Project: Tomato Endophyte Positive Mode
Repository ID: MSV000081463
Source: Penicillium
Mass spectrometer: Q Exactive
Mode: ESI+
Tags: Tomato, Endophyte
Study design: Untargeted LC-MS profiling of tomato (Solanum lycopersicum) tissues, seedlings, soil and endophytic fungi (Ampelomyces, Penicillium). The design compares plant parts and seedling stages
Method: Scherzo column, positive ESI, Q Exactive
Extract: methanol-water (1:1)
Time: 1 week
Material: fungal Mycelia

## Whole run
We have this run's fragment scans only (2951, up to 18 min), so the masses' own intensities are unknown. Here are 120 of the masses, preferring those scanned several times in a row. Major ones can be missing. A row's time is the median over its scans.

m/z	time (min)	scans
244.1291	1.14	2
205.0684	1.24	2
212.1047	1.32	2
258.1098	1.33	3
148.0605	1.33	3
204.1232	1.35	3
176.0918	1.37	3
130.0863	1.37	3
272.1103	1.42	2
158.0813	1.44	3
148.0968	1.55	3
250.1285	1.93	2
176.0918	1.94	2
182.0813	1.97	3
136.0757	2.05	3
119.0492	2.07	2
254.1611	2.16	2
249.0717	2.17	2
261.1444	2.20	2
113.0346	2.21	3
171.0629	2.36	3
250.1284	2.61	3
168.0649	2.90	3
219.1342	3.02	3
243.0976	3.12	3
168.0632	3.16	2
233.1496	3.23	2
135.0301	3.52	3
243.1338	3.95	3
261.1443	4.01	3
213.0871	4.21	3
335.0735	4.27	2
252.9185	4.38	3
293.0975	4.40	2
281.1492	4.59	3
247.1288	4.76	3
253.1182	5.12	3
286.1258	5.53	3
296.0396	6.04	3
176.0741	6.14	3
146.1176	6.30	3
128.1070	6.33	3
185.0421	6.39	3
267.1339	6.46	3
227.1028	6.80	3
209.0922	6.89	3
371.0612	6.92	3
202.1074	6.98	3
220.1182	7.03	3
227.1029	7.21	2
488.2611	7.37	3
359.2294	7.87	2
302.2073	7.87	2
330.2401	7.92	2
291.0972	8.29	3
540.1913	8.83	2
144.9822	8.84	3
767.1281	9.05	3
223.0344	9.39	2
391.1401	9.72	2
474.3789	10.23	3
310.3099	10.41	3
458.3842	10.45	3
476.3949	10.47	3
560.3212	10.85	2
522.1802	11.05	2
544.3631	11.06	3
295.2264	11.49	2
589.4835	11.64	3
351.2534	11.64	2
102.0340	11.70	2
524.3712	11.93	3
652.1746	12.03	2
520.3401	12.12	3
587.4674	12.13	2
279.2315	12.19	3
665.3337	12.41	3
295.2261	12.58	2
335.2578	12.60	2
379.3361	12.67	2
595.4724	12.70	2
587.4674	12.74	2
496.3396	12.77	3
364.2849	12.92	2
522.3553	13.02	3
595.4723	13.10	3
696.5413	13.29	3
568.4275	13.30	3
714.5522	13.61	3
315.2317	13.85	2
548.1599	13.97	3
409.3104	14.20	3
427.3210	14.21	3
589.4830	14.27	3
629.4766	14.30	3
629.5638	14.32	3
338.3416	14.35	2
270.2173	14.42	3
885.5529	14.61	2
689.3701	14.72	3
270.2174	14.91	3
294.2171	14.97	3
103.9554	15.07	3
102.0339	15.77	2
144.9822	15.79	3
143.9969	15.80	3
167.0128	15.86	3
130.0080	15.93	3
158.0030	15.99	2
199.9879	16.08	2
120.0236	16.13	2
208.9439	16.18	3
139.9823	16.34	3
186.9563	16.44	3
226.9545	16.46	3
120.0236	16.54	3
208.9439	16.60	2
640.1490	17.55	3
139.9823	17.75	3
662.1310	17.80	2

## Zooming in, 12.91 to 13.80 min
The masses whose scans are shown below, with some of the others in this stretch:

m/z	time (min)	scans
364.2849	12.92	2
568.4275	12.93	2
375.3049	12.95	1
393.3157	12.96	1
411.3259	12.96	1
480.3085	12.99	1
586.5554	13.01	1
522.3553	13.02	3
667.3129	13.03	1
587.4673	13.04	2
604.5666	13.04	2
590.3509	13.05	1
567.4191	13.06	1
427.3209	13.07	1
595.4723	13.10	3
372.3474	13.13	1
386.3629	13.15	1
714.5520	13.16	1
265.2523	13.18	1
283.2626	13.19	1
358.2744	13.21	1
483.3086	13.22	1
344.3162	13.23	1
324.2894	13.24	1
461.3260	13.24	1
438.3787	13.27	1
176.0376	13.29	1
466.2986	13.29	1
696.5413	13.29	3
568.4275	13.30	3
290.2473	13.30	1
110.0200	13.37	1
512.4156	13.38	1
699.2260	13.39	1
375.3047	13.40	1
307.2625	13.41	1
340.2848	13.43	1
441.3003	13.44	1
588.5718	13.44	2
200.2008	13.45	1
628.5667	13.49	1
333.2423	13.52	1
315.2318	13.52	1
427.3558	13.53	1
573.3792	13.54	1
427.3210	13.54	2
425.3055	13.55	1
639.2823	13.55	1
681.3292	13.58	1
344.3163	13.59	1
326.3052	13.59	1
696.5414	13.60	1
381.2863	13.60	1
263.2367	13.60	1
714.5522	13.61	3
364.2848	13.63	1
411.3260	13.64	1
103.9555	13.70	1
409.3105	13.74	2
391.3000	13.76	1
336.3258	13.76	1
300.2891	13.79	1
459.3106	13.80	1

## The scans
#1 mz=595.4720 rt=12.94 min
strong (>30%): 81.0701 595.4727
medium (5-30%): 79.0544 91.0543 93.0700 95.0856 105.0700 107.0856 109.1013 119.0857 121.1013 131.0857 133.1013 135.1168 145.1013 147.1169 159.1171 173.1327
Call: Ion formula C39H63O4+; adduct and structure open. Confidence 1.00. Likely class: Glycerolipids.
Peak assignments:
79.0544 = C6H7+
81.0701 = C6H9+
91.0543 = C7H7+
93.0700 = C7H9+
95.0856 = C7H11+
105.0700 = C8H9+
107.0856 = C8H11+
109.1013 = C8H13+
119.0857 = C9H11+
121.1013 = C9H13+
131.0857 = C10H11+
133.1013 = C10H13+
135.1168 = C10H15+
145.1013 = C11H13+
147.1169 = C11H15+
159.1171 = C12H15+
173.1327 = C13H17+
595.4727 = precursor

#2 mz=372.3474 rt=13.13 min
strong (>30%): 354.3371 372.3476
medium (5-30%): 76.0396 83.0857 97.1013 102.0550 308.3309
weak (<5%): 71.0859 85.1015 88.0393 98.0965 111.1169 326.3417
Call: Likely formula C22H45NO3 ([M+H]+, ion C22H46NO3+). Confidence 1.00. Likely class: Carboxylic acids and derivatives.
Peak assignments:
71.0859 = C5H11+
76.0396 = C2H6NO2+
83.0857 = C6H11+
88.0393 = C3H6NO2+
97.1013 = C7H13+
98.0965 = C6H12N+
102.0550 = C4H8NO2+
111.1169 = C8H15+
308.3309 = C21H42N+ (CH2O2 + H2O lost)
354.3371 = C22H44NO2+ (H2O lost)
372.3476 = precursor

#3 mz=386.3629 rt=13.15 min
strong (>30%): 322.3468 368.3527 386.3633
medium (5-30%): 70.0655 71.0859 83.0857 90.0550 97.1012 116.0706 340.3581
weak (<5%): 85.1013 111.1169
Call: Likely formula C23H47NO3 ([M+H]+, ion C23H48NO3+). Confidence 0.99. Likely class: Carboxylic acids and derivatives.
Peak assignments:
70.0655 = C4H8N+
71.0859 = C5H11+
83.0857 = C6H11+
85.1013 = C6H13+
90.0550 = C3H8NO2+
97.1012 = C7H13+
111.1169 = C8H15+
116.0706 = C5H10NO2+
322.3468 = C22H44N+ (CH2O2 + H2O lost)
340.3581 = C22H46NO+ (CH2O2 lost)
368.3527 = C23H46NO2+ (H2O lost)
386.3633 = precursor

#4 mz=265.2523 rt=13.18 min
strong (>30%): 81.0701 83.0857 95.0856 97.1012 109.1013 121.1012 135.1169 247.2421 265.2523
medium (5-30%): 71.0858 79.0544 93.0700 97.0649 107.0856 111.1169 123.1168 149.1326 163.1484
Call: Ion formula C18H33O+; adduct and structure open. Confidence 1.00. Likely class: Fatty Acyls.
Peak assignments:
71.0858 = C5H11+ (C13H22O lost)
79.0544 = C6H7+ (C12H26O lost)
81.0701 = C6H9+ (C12H24O lost)
83.0857 = C6H11+ (C12H22O lost)
93.0700 = C7H9+ (C11H24O lost)
95.0856 = C7H11+ (C11H22O lost)
97.0649 = C6H9O+ (C12H24 lost)
97.1012 = C7H13+ (C11H20O lost)
107.0856 = C8H11+ (C10H22O lost)
109.1013 = C8H13+ (C10H20O lost)
111.1169 = C8H15+ (C10H18O lost)
121.1012 = C9H13+ (C9H20O lost)
123.1168 = C9H15+ (C9H18O lost)
135.1169 = C10H15+ (C8H18O lost)
149.1326 = C11H17+ (C7H16O lost)
163.1484 = C12H19+ (C6H14O lost)
247.2421 = C18H31+ (H2O lost)
265.2523 = precursor

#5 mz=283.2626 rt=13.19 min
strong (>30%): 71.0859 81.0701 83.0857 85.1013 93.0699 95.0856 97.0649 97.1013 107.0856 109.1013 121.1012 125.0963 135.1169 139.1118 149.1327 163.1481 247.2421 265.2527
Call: Level 3: C18H34O2 | [M+H]+ | FA 18:1 or isomer. (fatty acid).
Peak assignments:
71.0859 = C5H11+
81.0701 = C6H9+
83.0857 = C6H11+
85.1013 = C6H13+ (C12H22O2 lost)
93.0699 = C7H9+
95.0856 = C7H11+ (C11H24O2 lost)
97.0649 = C6H9O+ (C12H26O lost)
97.1013 = C7H13+ (C11H22O2 lost)
107.0856 = C8H11+
109.1013 = C8H13+ (C10H22O2 lost)
121.1012 = C9H13+
125.0963 = C8H13O+ (C10H22O lost)
135.1169 = C10H15+
139.1118 = C9H15O+ (C9H20O lost)
149.1327 = C11H17+
247.2421 = C18H31+ (2 H2O lost)
265.2527 = C18H33O+ (H2O lost)

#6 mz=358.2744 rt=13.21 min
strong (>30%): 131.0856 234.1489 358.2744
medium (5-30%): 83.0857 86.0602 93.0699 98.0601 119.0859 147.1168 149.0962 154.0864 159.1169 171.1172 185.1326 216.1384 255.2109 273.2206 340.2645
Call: Likely formula C23H35NO2 ([M+H]+, ion C23H36NO2+). Confidence 0.71.
Peak assignments:
83.0857 = C6H11+
86.0602 = C4H8NO+
93.0699 = C7H9+
98.0601 = C5H8NO+
119.0859 = C9H11+
131.0856 = C10H11+
147.1168 = C11H15+
149.0962 = C10H13O+
154.0864 = C8H12NO2+
159.1169 = C12H15+ (C11H21NO2 lost)
171.1172 = C13H15+ (C10H21NO2 lost)
185.1326 = C14H17+ (C9H19NO2 lost)
216.1384 = C14H18NO+ (C9H18O lost)
234.1489 = C14H20NO2+ (C9H16 lost)
255.2109 = C19H27+ (C4H9NO2 lost)
273.2206 = C19H29O+ (C4H7NO lost)
340.2645 = C23H34NO+ (H2O lost)
358.2744 = precursor

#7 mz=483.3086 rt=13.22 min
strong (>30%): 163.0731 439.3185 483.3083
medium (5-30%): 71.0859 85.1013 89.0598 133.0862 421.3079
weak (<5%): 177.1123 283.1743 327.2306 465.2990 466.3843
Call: Likely formula C28H44O5 ([M+Na]+, ion C28H44NaO5+). Confidence 0.89.
Peak assignments:
71.0859 = C5H11+
85.1013 = C6H13+
163.0731 = C8H12NaO2+
421.3079 = C27H42NaO2+ (CH2O3 lost)
439.3185 = C27H44NaO3+ (CO2 lost)
465.2990 = C28H42NaO4+ (H2O lost)
483.3083 = precursor

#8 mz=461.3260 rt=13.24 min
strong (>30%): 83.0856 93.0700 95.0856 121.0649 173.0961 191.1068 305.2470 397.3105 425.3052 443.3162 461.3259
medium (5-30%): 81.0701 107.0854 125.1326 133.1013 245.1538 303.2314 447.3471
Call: Comes out with scan 7, and the two masses fit one molecule, C28H44O5, as [M+Na]+ there and [M+H]+ here. So this ion is probably C28H45O5+.
Peak assignments:
81.0701 = C6H9+
83.0856 = C6H11+
93.0700 = C7H9+
95.0856 = C7H11+
107.0854 = C8H11+
121.0649 = C8H9O+
125.1326 = C9H17+
133.1013 = C10H13+
173.0961 = C12H13O+
191.1068 = C12H15O2+
245.1538 = C16H21O2+
303.2314 = C20H31O2+ (C8H14O3 lost)
305.2470 = C20H33O2+ (C8H12O3 lost)
397.3105 = C27H41O2+ (CH2O2 + H2O lost)
425.3052 = C28H41O3+ (2 H2O lost)
443.3162 = C28H43O4+ (H2O lost)
461.3259 = precursor

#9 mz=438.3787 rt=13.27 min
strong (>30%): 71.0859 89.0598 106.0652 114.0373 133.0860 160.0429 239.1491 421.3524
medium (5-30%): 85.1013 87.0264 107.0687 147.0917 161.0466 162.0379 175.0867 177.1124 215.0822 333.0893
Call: Ion formula probably C23H52NO6+. Confidence 0.64.
Peak assignments:
71.0859 = C5H11+
85.1013 = C6H13+
239.1491 = C10H23O6+ (C13H29N lost)
421.3524 = C23H49O6+ (NH3 lost)

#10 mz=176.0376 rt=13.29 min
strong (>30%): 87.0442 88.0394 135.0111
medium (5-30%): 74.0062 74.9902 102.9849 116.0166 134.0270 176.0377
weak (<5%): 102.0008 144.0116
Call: Ion formula C6H10NO3S+; adduct and structure open. Confidence 1.00. Likely class: Carboxylic acids and derivatives.
Peak assignments:
74.0062 = C2H4NS+ (C4H6O3 lost)
74.9902 = C2H3OS+ (C4H7NO2 lost)
87.0442 = C4H7O2+ (C2H3NOS lost)
88.0394 = C3H6NO2+ (C3H4OS lost)
102.0008 = C3H4NOS+ (C3H6O2 lost)
102.9849 = C3H3O2S+ (C3H7NO lost)
116.0166 = C4H6NOS+ (C2H4O2 lost)
134.0270 = C4H8NO2S+ (C2H2O lost)
135.0111 = C4H7O3S+ (C2H3N lost)
176.0377 = precursor

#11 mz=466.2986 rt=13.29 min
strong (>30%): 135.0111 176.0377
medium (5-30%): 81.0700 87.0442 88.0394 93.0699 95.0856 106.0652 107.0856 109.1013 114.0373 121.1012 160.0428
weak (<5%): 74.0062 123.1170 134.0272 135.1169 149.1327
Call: Ion formula probably C26H44NO4S+. Confidence 0.84.
Peak assignments:
81.0700 = C6H9+
87.0442 = C4H7O2+
88.0394 = C3H6NO2+
93.0699 = C7H9+
95.0856 = C7H11+
106.0652 = C7H8N+
107.0856 = C8H11+
109.1013 = C8H13+
114.0373 = C5H8NS+
121.1012 = C9H13+
134.0272 = C4H8NO2S+
135.0111 = C4H7O3S+
149.1327 = C11H17+
160.0428 = C6H10NO2S+
176.0377 = C6H10NO3S+

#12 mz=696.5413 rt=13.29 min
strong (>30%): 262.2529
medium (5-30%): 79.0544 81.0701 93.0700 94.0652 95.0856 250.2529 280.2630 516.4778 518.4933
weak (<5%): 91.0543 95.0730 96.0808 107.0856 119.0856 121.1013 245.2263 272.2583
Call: A weak lead: HexCer 34:3;O2, C40H73NO8, [M+H]+. Confidence 0.56.
Peak assignments:
79.0544 = C6H7+
81.0701 = C6H9+
91.0543 = C7H7+
93.0700 = C7H9+
94.0652 = C6H8N+
95.0856 = C7H11+
96.0808 = C6H10N+
119.0856 = C9H11+
121.1013 = C9H13+
245.2263 = C18H29+
250.2529 = C17H32N+
262.2529 = C18H32N+
272.2583 = C16H34NO2+
280.2630 = C18H34NO+
516.4778 = C34H62NO2+ (C6H12O6 lost)
518.4933 = C34H64NO2+ (C6H10O6 lost)

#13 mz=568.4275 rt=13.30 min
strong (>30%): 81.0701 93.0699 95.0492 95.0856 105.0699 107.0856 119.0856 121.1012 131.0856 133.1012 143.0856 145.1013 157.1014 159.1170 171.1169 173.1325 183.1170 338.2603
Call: Formula candidates: C36H59NO2P+ 0.14. Fragments with one fitting formula: 173.1325 C13H17+, 171.1169 C13H15+, 159.1170 C12H15+, 157.1014 C12H13+, 145.1013 C11H13+, 143.0856 C11H11+, 133.1012 C10H13+, 131.0856 C10H11+, 121.1012 C9H13+, 119.0856 C9H11+, 107.0856 C8H11+, 105.0699 C8H9+, 95.0856 C7H11+, 95.0492 C6H7O+, 93.0699 C7H9+, 81.0701 C6H9+.

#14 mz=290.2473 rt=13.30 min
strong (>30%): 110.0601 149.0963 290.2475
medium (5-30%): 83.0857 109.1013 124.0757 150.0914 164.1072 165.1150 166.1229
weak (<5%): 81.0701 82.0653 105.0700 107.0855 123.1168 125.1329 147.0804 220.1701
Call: Likely formula C19H31NO ([M+H]+, ion C19H32NO+). Confidence 0.74.
Peak assignments:
81.0701 = C6H9+
82.0653 = C5H8N+
83.0857 = C6H11+
105.0700 = C8H9+ (C11H23NO lost)
107.0855 = C8H11+ (C11H21NO lost)
109.1013 = C8H13+ (C11H19NO lost)
110.0601 = C6H8NO+ (C13H24 lost)
123.1168 = C9H15+ (C10H17NO lost)
124.0757 = C7H10NO+ (C12H22 lost)
149.0963 = C10H13O+ (C9H19N lost)
150.0914 = C9H12NO+ (C10H20 lost)
164.1072 = C10H14NO+ (C9H18 lost)
165.1150 = C10H15NO+•
166.1229 = C10H16NO+ (C9H16 lost)
290.2475 = precursor

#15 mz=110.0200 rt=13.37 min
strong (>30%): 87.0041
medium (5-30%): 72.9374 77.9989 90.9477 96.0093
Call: Reads as inorganic or metal-containing ion. Confidence 0.92.

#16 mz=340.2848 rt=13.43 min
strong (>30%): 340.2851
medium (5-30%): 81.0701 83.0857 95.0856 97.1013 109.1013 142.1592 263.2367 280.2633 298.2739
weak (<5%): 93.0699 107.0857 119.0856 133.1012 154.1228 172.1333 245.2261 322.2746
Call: Ion formula C20H38NO3+; adduct and structure open. Confidence 1.00.
Peak assignments:
81.0701 = C6H9+
83.0857 = C6H11+
93.0699 = C7H9+
95.0856 = C7H11+
97.1013 = C7H13+
107.0857 = C8H11+
109.1013 = C8H13+
119.0856 = C9H11+
133.1012 = C10H13+
142.1592 = C9H20N+ (C11H18O3 lost)
154.1228 = C9H16NO+ (C11H22O2 lost)
172.1333 = C9H18NO2+ (C11H20O lost)
245.2261 = C18H29+
263.2367 = C18H31O+ (C2H7NO2 lost)
280.2633 = C18H34NO+ (C2H4O2 lost)
298.2739 = C18H36NO2+ (C2H2O lost)
322.2746 = C20H36NO2+ (H2O lost)
340.2851 = precursor

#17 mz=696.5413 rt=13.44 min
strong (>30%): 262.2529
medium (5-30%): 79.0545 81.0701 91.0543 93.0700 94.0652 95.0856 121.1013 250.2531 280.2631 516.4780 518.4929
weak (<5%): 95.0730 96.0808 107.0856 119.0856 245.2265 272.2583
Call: A weak lead: HexCer 34:3;O2, C40H73NO8, [M+H]+. Confidence 0.56.
Peak assignments:
79.0545 = C6H7+
81.0701 = C6H9+
91.0543 = C7H7+
93.0700 = C7H9+
94.0652 = C6H8N+
95.0856 = C7H11+
96.0808 = C6H10N+
107.0856 = C8H11+
119.0856 = C9H11+
121.1013 = C9H13+
245.2265 = C18H29+
250.2531 = C17H32N+
262.2529 = C18H32N+
272.2583 = C16H34NO2+
280.2631 = C18H34NO+
516.4780 = C34H62NO2+ (C6H12O6 lost)
518.4929 = C34H64NO2+ (C6H10O6 lost)

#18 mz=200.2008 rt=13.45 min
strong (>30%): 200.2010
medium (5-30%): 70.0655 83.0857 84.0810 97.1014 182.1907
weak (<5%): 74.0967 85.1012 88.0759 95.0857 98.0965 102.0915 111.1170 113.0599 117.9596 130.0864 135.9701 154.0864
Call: Likely formula C12H25NO ([M+H]+, ion C12H26NO+). Confidence 0.86.
Peak assignments:
70.0655 = C4H8N+ (C8H18O lost)
74.0967 = C4H12N+ (C8H14O lost)
83.0857 = C6H11+ (C6H15NO lost)
84.0810 = C5H10N+ (C7H16O lost)
85.1012 = C6H13+ (C6H13NO lost)
88.0759 = C4H10NO+ (C8H16 lost)
95.0857 = C7H11+
97.1014 = C7H13+ (C5H13NO lost)
98.0965 = C6H12N+ (C6H14O lost)
102.0915 = C5H12NO+ (C7H14 lost)
111.1170 = C8H15+ (C4H11NO lost)
182.1907 = C12H24N+ (H2O lost)
200.2010 = precursor

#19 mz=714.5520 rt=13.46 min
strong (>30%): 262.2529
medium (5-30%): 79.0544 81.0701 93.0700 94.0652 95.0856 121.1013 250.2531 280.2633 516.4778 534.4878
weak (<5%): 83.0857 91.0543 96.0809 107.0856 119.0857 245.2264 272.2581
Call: A weak lead: HexCer 34:2;O3, C40H75NO9, [M+H]+. Confidence 0.62.
Peak assignments:
79.0544 = C6H7+
81.0701 = C6H9+
91.0543 = C7H7+
93.0700 = C7H9+
94.0652 = C6H8N+
95.0856 = C7H11+
96.0809 = C6H10N+
107.0856 = C8H11+
119.0857 = C9H11+
121.1013 = C9H13+
245.2264 = C18H29+
250.2531 = C17H32N+
262.2529 = C18H32N+
272.2581 = C16H34NO2+
280.2633 = C18H34NO+
516.4778 = C34H62NO2+ (C6H14O7 lost)
534.4878 = C34H64NO3+ (C6H12O6 lost)

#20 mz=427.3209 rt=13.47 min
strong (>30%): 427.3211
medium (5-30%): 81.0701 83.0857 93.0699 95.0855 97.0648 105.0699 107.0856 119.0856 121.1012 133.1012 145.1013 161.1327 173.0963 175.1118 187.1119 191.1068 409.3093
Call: Ion formula C28H43O3+; adduct and structure open. Confidence 1.00. Likely class: Steroids and steroid derivatives.
Peak assignments:
81.0701 = C6H9+
83.0857 = C6H11+
93.0699 = C7H9+
95.0855 = C7H11+
97.0648 = C6H9O+
105.0699 = C8H9+
107.0856 = C8H11+
119.0856 = C9H11+
121.1012 = C9H13+
133.1012 = C10H13+
145.1013 = C11H13+
161.1327 = C12H17+
173.0963 = C12H13O+
175.1118 = C12H15O+
187.1119 = C13H15O+
191.1068 = C12H15O2+
409.3093 = C28H41O2+ (H2O lost)
427.3211 = precursor

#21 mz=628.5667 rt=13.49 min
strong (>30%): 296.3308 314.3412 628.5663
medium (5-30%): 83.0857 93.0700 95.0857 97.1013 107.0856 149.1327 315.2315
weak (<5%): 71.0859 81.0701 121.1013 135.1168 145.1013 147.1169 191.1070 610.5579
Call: Ion formula probably C41H74NO3+. Confidence 0.80.
Peak assignments:
71.0859 = C5H11+
81.0701 = C6H9+
83.0857 = C6H11+
93.0700 = C7H9+
95.0857 = C7H11+
97.1013 = C7H13+
107.0856 = C8H11+
121.1013 = C9H13+
149.1327 = C11H17+
296.3308 = C20H42N+
314.3412 = C20H44NO+
315.2315 = C21H31O2+
628.5663 = precursor

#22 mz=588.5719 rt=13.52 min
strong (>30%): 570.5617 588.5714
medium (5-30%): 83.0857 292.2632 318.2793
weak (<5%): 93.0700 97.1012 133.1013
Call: Ion formula C39H74NO2+; adduct and structure open. Confidence 0.99.
Peak assignments:
83.0857 = C6H11+
292.2632 = C19H34NO+
318.2793 = C21H36NO+
570.5617 = C39H72NO+ (H2O lost)
588.5714 = precursor

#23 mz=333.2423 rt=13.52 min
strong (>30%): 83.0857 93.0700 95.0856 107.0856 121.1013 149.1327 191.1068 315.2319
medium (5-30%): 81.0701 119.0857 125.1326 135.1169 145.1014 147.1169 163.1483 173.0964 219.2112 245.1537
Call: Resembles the [M+H-H2O]+ spectrum of FA 18:3;O (m/z 277.2162); the precursor differs by +C3H4O. That gives C21H33O3+. The formula is firmer than the structure.
Peak assignments:
81.0701 = C6H9+
83.0857 = C6H11+
93.0700 = C7H9+
95.0856 = C7H11+
107.0856 = C8H11+
119.0857 = C9H11+
121.1013 = C9H13+
135.1169 = C10H15+ (C11H18O3 lost)
145.1014 = C11H13+ (C10H20O3 lost)
147.1169 = C11H15+ (C10H18O3 lost)
149.1327 = C11H17+ (C10H16O3 lost)
163.1483 = C12H19+ (C9H14O3 lost)
315.2319 = C21H31O2+ (H2O lost)

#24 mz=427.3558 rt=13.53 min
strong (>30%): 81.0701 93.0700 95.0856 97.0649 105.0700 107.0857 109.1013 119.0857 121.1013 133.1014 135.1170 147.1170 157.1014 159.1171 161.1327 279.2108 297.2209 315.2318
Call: Ion formula probably C29H47O2+. Confidence 0.57.
Peak assignments:
81.0701 = C6H9+
93.0700 = C7H9+
95.0856 = C7H11+
97.0649 = C6H9O+
105.0700 = C8H9+
107.0857 = C8H11+
109.1013 = C8H13+
119.0857 = C9H11+
121.1013 = C9H13+
133.1014 = C10H13+
135.1170 = C10H15+
147.1170 = C11H15+
157.1014 = C12H13+
159.1171 = C12H15+
161.1327 = C12H17+
297.2209 = C21H29O+ (C8H18O lost)
315.2318 = C21H31O2+ (C8H16 lost)

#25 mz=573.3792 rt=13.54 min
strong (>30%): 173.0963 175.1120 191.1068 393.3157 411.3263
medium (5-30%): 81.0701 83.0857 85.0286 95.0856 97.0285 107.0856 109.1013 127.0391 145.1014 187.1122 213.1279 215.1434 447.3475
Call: Ion formula C34H53O7+; adduct and structure open. Confidence 0.99.
Peak assignments:
81.0701 = C6H9+
83.0857 = C6H11+
85.0286 = C4H5O2+
95.0856 = C7H11+
97.0285 = C5H5O2+
107.0856 = C8H11+
109.1013 = C8H13+
127.0391 = C6H7O3+
145.1014 = C11H13+
173.0963 = C12H13O+
175.1120 = C12H15O+
187.1122 = C13H15O+
191.1068 = C12H15O2+
213.1279 = C15H17O+
215.1434 = C15H19O+
393.3157 = C28H41O+ (C6H12O6 lost)
411.3263 = C28H43O2+ (C6H10O5 lost)
447.3475 = C28H47O4+ (C6H6O3 lost)

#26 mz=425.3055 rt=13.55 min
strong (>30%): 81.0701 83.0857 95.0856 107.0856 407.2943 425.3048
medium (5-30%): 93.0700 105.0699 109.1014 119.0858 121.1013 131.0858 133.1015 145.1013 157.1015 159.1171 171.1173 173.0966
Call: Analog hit: 9-acetyl-17-hydroxy-10,14-dimethyl-20-oxahexacyclo[11.9.0.0<2,10>.0<4,9>.0<14, 19>.0<19,21>]docosane | CC(=O)C12CCCCC1CC1C3CC4OC45CC(O)CCC5(C)C3CCC12C | [M+H-H2O]+ | delta +56.0262 | +C3H4O. That gives C28H41O3+. Treat the relationship as a lead only.
Peak assignments:
81.0701 = C6H9+
93.0700 = C7H9+
95.0856 = C7H11+
105.0699 = C8H9+
107.0856 = C8H11+
109.1014 = C8H13+
119.0858 = C9H11+
121.1013 = C9H13+
131.0858 = C10H11+
133.1015 = C10H13+
145.1013 = C11H13+
157.1015 = C12H13+
159.1171 = C12H15+
171.1173 = C13H15+
173.0966 = C12H13O+
407.2943 = C28H39O2+ (H2O lost)
425.3048 = precursor

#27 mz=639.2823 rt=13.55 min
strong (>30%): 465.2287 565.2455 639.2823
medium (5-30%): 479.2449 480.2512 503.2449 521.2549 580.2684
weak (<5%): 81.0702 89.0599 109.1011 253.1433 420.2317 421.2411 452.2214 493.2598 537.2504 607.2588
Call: Ion formula probably C36H39N4O7+. Confidence 0.61.
Peak assignments:
109.1011 = C8H13+
253.1433 = C14H21O4+
420.2317 = C30H30NO+
537.2504 = C32H33N4O4+ (C4H6O3 lost)
565.2455 = C33H33N4O5+ (C3H6O2 lost)
639.2823 = precursor

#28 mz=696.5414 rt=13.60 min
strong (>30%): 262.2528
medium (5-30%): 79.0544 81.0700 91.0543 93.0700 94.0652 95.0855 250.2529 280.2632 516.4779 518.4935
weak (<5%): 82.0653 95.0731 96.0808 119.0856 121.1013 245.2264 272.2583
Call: Elutes with scan 19, and together they fit one molecule, C40H75NO9, as [M+H]+ there and [M+H-H2O]+ here. Going by this scan only: A weak lead: HexCer 34:3;O2, C40H73NO8, [M+H]+. Confidence 0.56.
Peak assignments:
79.0544 = C6H7+
81.0700 = C6H9+
82.0653 = C5H8N+
91.0543 = C7H7+
93.0700 = C7H9+
94.0652 = C6H8N+
95.0855 = C7H11+
96.0808 = C6H10N+
119.0856 = C9H11+
121.1013 = C9H13+
245.2264 = C18H29+
250.2529 = C17H32N+
262.2528 = C18H32N+
272.2583 = C16H34NO2+
280.2632 = C18H34NO+
516.4779 = C34H62NO2+ (C6H12O6 lost)
518.4935 = C34H64NO2+ (C6H10O6 lost)

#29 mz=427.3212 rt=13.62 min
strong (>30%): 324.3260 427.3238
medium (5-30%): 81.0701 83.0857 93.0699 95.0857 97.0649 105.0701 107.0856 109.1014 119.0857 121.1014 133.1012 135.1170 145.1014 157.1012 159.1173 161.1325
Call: Fragments with one fitting formula: 161.1325 C12H17+, 159.1173 C12H15+, 157.1012 C12H13+, 145.1014 C11H13+, 135.1170 C10H15+, 133.1012 C10H13+, 121.1014 C9H13+, 119.0857 C9H11+, 109.1014 C8H13+, 107.0856 C8H11+, 105.0701 C8H9+, 97.0649 C6H9O+, 95.0857 C7H11+, 93.0699 C7H9+, 83.0857 C6H11+, 81.0701 C6H9+.

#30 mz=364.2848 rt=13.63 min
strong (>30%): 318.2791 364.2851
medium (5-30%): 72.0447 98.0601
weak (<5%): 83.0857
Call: Ion formula C22H38NO3+; adduct and structure open. Confidence 0.98.
Peak assignments:
72.0447 = C3H6NO+
98.0601 = C5H8NO+
318.2791 = C21H36NO+ (CH2O2 lost)
364.2851 = precursor
Chance of each structure for C22H37NO3 [M+H]+:
2-(2-hydroxyethylamino)icosa-5,8,11,14-tetraenoic acid, CCCCCC=CCC=CCC=CCC=CCCC(NCCO)C(=O)O: 0.15
none of these: 0.85

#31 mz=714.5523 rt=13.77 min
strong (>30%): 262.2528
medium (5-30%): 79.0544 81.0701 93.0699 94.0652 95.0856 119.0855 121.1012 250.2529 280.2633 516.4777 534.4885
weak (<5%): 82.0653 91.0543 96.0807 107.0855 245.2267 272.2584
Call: A weak lead: HexCer 34:2;O3, C40H75NO9, [M+H]+. Confidence 0.62.
Peak assignments:
79.0544 = C6H7+
81.0701 = C6H9+
91.0543 = C7H7+
93.0699 = C7H9+
94.0652 = C6H8N+
95.0856 = C7H11+
96.0807 = C6H10N+
107.0855 = C8H11+
119.0855 = C9H11+
121.1012 = C9H13+
245.2267 = C18H29+
250.2529 = C17H32N+
262.2528 = C18H32N+
272.2584 = C16H34NO2+
280.2633 = C18H34NO+
516.4777 = C34H62NO2+ (C6H14O7 lost)
534.4885 = C34H64NO3+ (C6H12O6 lost)

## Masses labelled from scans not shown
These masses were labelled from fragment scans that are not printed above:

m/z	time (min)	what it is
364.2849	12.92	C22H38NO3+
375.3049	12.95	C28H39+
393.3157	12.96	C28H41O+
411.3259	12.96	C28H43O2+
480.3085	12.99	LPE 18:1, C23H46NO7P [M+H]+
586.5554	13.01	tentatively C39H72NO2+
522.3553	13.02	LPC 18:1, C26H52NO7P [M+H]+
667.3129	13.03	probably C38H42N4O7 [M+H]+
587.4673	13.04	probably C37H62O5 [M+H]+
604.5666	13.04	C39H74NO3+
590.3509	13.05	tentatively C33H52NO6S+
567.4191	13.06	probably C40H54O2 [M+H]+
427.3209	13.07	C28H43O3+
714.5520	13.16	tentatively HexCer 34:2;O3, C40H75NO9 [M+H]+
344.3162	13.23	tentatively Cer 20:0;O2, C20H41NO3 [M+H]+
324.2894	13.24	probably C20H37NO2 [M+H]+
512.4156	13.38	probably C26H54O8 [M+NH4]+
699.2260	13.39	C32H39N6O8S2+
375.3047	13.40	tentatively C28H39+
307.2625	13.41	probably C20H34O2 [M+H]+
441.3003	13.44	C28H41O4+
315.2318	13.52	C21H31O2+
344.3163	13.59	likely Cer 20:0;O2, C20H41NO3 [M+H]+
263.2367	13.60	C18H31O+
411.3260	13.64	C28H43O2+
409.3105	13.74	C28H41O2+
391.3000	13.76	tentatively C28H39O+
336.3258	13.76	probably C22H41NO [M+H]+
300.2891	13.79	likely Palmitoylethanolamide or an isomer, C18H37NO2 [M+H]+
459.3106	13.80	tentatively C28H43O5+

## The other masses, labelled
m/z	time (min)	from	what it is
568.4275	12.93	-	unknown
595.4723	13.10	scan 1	C39H63O4+
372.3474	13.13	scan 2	probably C22H45NO3 [M+H]+
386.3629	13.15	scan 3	probably C23H47NO3 [M+H]+
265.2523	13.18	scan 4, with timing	probably [M+H-H2O]+ of the molecule that gives 283.2626 (tentatively FA 18:1 or an isomer)
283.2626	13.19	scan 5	tentatively FA 18:1 or an isomer, C18H34O2 [M+H]+
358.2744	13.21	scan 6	probably C23H35NO2 [M+H]+
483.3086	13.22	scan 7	probably C28H44O5 [M+Na]+
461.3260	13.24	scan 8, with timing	probably [M+H]+ of the molecule that gives 483.3086 (C28H44O5)
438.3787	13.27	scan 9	tentatively C23H52NO6+
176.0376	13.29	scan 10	C6H10NO3S+
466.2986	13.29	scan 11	tentatively C26H44NO4S+
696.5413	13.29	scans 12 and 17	tentatively HexCer 34:3;O2, C40H73NO8 [M+H]+
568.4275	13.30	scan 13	unknown
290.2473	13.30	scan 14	probably C19H31NO [M+H]+
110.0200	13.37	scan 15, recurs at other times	probably an inorganic or metal-containing ion (perhaps background, or a peak's tail)
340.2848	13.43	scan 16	C20H38NO3+
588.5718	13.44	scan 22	C39H74NO2+
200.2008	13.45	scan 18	probably C12H25NO [M+H]+
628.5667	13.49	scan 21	tentatively C41H74NO3+
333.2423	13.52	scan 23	C21H33O3+
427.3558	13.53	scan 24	tentatively C29H47O2+
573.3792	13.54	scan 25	C34H53O7+
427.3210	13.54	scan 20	C28H43O3+
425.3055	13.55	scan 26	C28H41O3+
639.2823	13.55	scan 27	tentatively C36H39N4O7+
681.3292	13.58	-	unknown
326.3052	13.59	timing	probably [M+H-H2O]+ of the molecule that gives 344.3163 (likely Cer 20:0;O2)
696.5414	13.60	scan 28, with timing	tentatively HexCer 34:3;O2, C40H73NO8 [M+H]+, though it may just be [M+H-H2O]+ of the molecule that gives 714.5522 (tentatively HexCer 34:2;O3)
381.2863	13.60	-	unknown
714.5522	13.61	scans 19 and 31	tentatively HexCer 34:2;O3, C40H75NO9 [M+H]+
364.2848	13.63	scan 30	C22H38NO3+
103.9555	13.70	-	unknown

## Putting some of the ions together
- At 13.19 min, 2 masses probably come from one molecule, tentatively FA 18:1 or an isomer (C18H34O2): 283.2626 [M+H]+ and 265.2523 [M+H-H2O]+.
- At 13.22 min, 2 masses probably come from one molecule, C28H44O5: 483.3086 [M+Na]+ and 461.3260 [M+H]+.
- At 13.59 min, 2 masses probably come from one molecule, likely Cer 20:0;O2 (C20H41NO3): 344.3163 [M+H]+ and 326.3052 [M+H-H2O]+.